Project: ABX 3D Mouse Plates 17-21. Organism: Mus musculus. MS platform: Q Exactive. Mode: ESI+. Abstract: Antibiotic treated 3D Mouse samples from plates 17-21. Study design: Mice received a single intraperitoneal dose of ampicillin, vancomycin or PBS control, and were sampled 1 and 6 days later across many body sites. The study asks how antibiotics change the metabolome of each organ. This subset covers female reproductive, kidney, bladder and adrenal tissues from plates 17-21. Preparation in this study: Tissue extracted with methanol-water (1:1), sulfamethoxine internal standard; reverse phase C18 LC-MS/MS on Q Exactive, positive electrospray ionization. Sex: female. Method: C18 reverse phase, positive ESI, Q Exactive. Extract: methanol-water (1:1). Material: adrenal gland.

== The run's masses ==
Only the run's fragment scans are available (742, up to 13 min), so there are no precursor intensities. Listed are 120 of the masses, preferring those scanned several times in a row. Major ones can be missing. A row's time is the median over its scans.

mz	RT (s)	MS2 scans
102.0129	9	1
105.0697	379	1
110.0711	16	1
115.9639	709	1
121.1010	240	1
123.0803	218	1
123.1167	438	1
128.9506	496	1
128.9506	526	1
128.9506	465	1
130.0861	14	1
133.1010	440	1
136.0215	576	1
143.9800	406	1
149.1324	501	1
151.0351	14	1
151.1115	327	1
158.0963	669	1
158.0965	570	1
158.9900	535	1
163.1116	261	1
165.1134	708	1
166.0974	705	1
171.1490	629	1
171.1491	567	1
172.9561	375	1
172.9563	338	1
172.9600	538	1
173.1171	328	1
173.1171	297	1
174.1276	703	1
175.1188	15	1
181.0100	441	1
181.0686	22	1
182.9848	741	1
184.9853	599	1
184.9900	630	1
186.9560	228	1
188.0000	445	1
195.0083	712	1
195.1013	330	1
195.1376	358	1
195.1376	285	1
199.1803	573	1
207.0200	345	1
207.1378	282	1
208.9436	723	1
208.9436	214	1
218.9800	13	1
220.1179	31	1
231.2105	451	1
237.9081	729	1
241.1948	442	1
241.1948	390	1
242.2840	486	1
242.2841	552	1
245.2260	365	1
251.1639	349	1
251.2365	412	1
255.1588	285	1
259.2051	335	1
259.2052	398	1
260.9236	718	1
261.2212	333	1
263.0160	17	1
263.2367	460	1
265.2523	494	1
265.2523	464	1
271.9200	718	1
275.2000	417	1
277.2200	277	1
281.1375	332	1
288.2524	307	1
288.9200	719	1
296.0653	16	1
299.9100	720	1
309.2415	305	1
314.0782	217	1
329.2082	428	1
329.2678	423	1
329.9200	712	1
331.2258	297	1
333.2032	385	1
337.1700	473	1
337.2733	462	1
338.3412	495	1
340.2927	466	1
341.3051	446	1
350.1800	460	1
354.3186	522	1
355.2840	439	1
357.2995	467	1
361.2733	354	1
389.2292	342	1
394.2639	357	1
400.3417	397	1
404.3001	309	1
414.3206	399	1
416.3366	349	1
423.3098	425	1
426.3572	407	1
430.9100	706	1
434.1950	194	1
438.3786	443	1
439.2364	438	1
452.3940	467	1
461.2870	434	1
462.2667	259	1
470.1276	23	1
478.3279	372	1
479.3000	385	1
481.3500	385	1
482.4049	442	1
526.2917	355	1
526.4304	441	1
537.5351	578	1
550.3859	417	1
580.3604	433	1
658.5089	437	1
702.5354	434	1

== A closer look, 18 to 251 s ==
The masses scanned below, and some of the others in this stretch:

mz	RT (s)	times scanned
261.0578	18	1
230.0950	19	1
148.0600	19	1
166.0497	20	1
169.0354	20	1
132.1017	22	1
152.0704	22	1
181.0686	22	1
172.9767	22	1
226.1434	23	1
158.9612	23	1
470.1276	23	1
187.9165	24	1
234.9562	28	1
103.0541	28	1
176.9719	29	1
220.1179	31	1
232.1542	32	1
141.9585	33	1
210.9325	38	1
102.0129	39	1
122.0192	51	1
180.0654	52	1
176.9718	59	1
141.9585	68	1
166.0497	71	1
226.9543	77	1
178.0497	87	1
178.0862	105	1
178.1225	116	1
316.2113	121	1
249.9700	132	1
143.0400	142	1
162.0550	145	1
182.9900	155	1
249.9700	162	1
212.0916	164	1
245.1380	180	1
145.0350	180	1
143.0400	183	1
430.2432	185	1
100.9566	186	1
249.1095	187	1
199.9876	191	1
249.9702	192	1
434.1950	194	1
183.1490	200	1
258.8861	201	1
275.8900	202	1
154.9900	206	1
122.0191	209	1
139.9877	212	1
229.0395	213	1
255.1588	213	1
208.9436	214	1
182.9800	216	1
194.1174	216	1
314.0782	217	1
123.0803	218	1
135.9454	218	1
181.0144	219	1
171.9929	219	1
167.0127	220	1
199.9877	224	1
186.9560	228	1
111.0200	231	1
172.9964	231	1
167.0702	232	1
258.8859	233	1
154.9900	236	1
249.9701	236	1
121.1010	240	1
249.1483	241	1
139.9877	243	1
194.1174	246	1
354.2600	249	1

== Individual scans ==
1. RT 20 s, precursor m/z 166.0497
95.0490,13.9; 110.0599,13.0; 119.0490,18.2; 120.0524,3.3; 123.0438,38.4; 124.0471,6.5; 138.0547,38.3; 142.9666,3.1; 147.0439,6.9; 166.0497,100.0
The ion is C8H8NO3+. (p = 0.99).
Assigned peaks:
95.0490 C6H7O+ (C2HNO2 lost)
110.0599 C6H8NO+ (C2O2 lost)
123.0438 C7H7O2+ (HNCO lost)
138.0547 C7H8NO2+ (CO lost)
166.0497 C8H8NO3+ (precursor)

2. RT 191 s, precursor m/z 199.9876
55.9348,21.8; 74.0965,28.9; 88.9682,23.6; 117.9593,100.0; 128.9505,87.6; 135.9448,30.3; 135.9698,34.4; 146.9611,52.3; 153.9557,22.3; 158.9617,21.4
Reads as inorganic or metal-containing ion. (p = 0.80)

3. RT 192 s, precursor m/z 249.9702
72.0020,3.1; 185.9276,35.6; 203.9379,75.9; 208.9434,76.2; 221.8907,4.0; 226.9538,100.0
Reads as inorganic or metal-containing ion. (p = 0.80)

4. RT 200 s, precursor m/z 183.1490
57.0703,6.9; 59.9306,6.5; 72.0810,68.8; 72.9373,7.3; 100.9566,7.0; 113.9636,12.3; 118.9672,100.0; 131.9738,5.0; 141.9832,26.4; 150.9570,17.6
Best ion formula, uncertain: C10H19N2O+. Much of the strong signal is not assigned to this ion.

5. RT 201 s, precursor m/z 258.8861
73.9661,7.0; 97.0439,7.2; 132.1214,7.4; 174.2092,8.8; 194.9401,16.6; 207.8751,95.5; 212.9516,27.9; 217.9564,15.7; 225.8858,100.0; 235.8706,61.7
Probably not a sample metabolite as such: iron adduct ion, Fe2C4H5NO5+. (p = 0.76)

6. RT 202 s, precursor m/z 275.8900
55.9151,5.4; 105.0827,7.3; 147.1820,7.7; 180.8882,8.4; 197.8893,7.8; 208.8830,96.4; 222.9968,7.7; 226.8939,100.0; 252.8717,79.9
Reads as inorganic or metal-containing ion. (p = 0.80)

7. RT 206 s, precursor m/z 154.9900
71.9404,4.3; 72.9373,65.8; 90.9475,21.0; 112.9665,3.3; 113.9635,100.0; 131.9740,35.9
Reads as inorganic or metal-containing ion. (p = 0.80)

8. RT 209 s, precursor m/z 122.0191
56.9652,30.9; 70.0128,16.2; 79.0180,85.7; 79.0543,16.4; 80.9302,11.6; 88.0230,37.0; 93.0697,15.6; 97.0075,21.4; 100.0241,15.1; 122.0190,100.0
No formula scored well. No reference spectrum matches.

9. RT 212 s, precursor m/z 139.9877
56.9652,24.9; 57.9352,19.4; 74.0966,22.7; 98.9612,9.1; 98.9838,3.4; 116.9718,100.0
Reads as inorganic or metal-containing ion. (p = 0.80)

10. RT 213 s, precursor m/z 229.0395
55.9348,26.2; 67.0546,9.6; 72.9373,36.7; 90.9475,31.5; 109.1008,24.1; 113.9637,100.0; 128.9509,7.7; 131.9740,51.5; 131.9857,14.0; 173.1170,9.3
Reads as inorganic or metal-containing ion. (p = 0.80)

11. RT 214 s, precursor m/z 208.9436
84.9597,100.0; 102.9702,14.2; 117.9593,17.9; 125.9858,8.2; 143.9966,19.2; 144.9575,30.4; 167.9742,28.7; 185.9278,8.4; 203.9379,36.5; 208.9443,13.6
Reads as inorganic or metal-containing ion. (p = 0.80)

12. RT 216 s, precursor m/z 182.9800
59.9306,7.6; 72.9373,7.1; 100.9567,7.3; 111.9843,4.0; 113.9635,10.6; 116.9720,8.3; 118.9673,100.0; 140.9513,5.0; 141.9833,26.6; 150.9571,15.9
Reads as inorganic or metal-containing ion. (p = 0.80)

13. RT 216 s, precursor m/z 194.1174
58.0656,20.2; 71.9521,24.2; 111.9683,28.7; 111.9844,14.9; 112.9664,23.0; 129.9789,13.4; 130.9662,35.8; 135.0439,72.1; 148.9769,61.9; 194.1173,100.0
Tentatively (4-carboxyphenyl)methyl-trimethylazanium, C[N+](C)(C)Cc1ccc(C(=O)O)cc1 (C11H16NO2, [M]+). Much of the strong signal is not assigned to this ion.

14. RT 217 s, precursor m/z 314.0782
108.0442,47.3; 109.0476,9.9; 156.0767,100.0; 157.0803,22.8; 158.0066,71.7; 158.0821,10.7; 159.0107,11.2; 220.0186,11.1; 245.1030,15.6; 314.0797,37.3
Small ions: 156.0767 C6H10N3O2+, 108.0442 C6H6NO+. No formula scored well. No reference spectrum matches.

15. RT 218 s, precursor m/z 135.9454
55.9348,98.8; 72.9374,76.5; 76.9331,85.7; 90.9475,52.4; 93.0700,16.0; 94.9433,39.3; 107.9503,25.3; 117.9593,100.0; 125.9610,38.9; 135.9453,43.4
Reads as inorganic or metal-containing ion. (p = 0.80)

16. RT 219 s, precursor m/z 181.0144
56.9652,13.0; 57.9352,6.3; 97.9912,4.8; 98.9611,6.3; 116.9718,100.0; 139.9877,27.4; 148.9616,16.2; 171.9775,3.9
Reads as inorganic or metal-containing ion. (p = 0.80)

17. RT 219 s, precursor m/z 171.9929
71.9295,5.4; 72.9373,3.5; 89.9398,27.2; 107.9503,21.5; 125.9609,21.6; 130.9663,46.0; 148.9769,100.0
Reads as inorganic or metal-containing ion. (p = 0.80)

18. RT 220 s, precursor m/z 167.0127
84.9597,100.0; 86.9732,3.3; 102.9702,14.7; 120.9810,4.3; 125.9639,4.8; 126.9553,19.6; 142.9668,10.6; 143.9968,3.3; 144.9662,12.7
Reads as inorganic or metal-containing ion. (p = 0.80)

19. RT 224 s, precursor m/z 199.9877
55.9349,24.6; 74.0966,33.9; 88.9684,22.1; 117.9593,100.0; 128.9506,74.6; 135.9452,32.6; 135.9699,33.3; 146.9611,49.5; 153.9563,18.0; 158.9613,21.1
Reads as inorganic or metal-containing ion. (p = 0.80)

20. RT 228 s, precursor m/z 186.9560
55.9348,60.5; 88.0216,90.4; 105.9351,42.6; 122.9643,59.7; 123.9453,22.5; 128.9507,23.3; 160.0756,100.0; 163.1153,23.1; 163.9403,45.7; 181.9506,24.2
Probably not a sample metabolite as such: iron adduct ion, FeC4H5NO4+. (p = 0.67)

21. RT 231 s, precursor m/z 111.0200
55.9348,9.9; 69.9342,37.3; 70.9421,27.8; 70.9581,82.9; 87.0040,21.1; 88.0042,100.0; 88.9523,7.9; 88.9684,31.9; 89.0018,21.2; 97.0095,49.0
No formula scored well. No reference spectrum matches.

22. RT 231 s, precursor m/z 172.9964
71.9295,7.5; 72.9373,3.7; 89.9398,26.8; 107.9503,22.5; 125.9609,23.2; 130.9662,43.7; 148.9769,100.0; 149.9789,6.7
Reads as inorganic or metal-containing ion. (p = 0.80)

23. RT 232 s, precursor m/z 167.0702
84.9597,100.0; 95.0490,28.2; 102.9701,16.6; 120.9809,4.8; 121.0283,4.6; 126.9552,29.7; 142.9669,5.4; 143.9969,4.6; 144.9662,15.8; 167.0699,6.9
The ion is C9H11O3+. Much of the strong signal is not assigned to this ion.

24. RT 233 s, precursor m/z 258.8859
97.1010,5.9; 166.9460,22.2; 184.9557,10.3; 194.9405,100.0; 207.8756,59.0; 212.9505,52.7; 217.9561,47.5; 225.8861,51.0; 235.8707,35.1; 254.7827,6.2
Reads as inorganic or metal-containing ion. (p = 0.80)

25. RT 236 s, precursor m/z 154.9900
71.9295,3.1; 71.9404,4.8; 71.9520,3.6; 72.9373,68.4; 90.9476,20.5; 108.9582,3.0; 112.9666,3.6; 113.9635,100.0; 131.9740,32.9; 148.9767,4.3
Reads as inorganic or metal-containing ion. (p = 0.80)

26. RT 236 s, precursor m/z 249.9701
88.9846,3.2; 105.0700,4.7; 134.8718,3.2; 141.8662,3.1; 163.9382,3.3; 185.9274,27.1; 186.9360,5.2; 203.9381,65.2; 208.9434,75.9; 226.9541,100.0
Reads as inorganic or metal-containing ion. (p = 0.80)

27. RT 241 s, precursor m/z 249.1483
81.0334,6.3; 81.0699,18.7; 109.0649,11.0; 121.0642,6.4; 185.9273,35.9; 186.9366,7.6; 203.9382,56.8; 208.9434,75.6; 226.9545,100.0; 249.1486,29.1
Best ion formula, uncertain: C15H21O3+. This scan alone may not settle the call. Much of the strong signal is not assigned to this ion.

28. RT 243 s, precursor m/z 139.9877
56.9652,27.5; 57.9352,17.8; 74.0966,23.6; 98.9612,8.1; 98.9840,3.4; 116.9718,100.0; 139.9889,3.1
Reads as inorganic or metal-containing ion. (p = 0.80)

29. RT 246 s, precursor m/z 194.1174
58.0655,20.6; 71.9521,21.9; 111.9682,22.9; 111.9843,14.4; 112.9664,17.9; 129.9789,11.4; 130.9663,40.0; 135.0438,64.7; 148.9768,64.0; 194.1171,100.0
Tentatively (4-carboxyphenyl)methyl-trimethylazanium, C[N+](C)(C)Cc1ccc(C(=O)O)cc1 (C11H16NO2, [M]+). Much of the strong signal is not assigned to this ion.

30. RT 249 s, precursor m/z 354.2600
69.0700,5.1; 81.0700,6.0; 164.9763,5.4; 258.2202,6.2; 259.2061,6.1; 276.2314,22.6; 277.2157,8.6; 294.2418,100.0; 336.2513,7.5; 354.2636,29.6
Small ions: 81.0700 C6H9+, 69.0700 C5H9+. Candidate ion formulas, none certain: C18H37NNaO4+, score 0.09. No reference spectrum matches.

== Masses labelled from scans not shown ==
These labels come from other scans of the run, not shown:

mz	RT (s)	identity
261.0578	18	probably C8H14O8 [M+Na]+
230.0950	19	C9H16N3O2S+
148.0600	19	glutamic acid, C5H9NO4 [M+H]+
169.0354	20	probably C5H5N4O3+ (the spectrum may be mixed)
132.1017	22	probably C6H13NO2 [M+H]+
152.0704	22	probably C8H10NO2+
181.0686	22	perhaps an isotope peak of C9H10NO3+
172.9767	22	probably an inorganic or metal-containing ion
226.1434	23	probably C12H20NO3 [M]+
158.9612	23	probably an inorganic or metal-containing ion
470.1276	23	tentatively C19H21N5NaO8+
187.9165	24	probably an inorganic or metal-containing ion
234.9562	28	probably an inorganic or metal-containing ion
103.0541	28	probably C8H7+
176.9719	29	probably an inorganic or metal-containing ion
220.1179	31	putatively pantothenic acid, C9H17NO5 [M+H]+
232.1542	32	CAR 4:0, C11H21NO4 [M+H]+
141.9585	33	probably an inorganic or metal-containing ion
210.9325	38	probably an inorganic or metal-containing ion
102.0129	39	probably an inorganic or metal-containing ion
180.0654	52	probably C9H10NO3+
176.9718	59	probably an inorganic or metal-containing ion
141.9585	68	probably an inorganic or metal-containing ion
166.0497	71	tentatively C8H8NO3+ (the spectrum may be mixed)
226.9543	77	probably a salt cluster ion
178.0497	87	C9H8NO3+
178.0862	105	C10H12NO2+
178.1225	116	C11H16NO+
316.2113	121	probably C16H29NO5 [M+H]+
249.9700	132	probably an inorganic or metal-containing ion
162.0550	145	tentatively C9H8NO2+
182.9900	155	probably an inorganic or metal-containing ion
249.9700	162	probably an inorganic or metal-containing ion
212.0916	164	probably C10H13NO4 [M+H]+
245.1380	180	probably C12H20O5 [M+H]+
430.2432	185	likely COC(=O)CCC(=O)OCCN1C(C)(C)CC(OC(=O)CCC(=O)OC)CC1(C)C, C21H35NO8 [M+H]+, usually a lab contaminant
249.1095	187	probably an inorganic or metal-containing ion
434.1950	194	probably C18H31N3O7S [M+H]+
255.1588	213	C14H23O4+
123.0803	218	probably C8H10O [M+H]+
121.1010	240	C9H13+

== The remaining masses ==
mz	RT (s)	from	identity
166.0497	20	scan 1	C8H8NO3+
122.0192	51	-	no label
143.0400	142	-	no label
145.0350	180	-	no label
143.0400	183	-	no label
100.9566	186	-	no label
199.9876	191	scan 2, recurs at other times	probably an inorganic or metal-containing ion (perhaps background, or a peak's tail)
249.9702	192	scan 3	probably an inorganic or metal-containing ion
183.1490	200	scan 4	tentatively C10H19N2O+ (the spectrum may be mixed)
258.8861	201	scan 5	probably an iron adduct ion
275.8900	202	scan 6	probably an inorganic or metal-containing ion
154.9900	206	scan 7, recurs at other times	probably an inorganic or metal-containing ion (perhaps background, or a peak's tail)
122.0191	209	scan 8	no label
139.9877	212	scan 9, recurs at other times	probably an inorganic or metal-containing ion (perhaps background, or a peak's tail)
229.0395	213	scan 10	probably an inorganic or metal-containing ion
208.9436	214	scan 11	probably an inorganic or metal-containing ion
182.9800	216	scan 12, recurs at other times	probably an inorganic or metal-containing ion (perhaps background, or a peak's tail)
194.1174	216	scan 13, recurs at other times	tentatively (4-carboxyphenyl)methyl-trimethylazanium, C11H16NO2 [M]+ (the spectrum may be mixed), usually a lab contaminant (perhaps background, or a peak's tail)
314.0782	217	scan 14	no label
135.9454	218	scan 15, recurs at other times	probably an inorganic or metal-containing ion (perhaps background, or a peak's tail)
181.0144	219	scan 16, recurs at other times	probably an inorganic or metal-containing ion (perhaps background, or a peak's tail)
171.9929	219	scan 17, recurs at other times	probably an inorganic or metal-containing ion (perhaps background, or a peak's tail)
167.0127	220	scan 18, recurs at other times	probably an inorganic or metal-containing ion (perhaps background, or a peak's tail)
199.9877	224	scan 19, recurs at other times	probably an inorganic or metal-containing ion (perhaps background, or a peak's tail)
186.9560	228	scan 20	probably an iron adduct ion
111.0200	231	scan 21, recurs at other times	no label (perhaps background, or a peak's tail)
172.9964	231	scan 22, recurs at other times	probably an inorganic or metal-containing ion (perhaps background, or a peak's tail)
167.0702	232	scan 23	probably C9H11O3+ (the spectrum may be mixed)
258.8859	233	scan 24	probably an inorganic or metal-containing ion
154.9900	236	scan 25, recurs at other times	probably an inorganic or metal-containing ion (perhaps background, or a peak's tail)
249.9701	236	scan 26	probably an inorganic or metal-containing ion
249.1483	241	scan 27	tentatively C15H21O3+ (the spectrum may be mixed)
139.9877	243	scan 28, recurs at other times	probably an inorganic or metal-containing ion (perhaps background, or a peak's tail)
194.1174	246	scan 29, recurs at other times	tentatively (4-carboxyphenyl)methyl-trimethylazanium, C11H16NO2 [M]+ (the spectrum may be mixed), usually a lab contaminant (perhaps background, or a peak's tail)
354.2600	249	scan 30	no label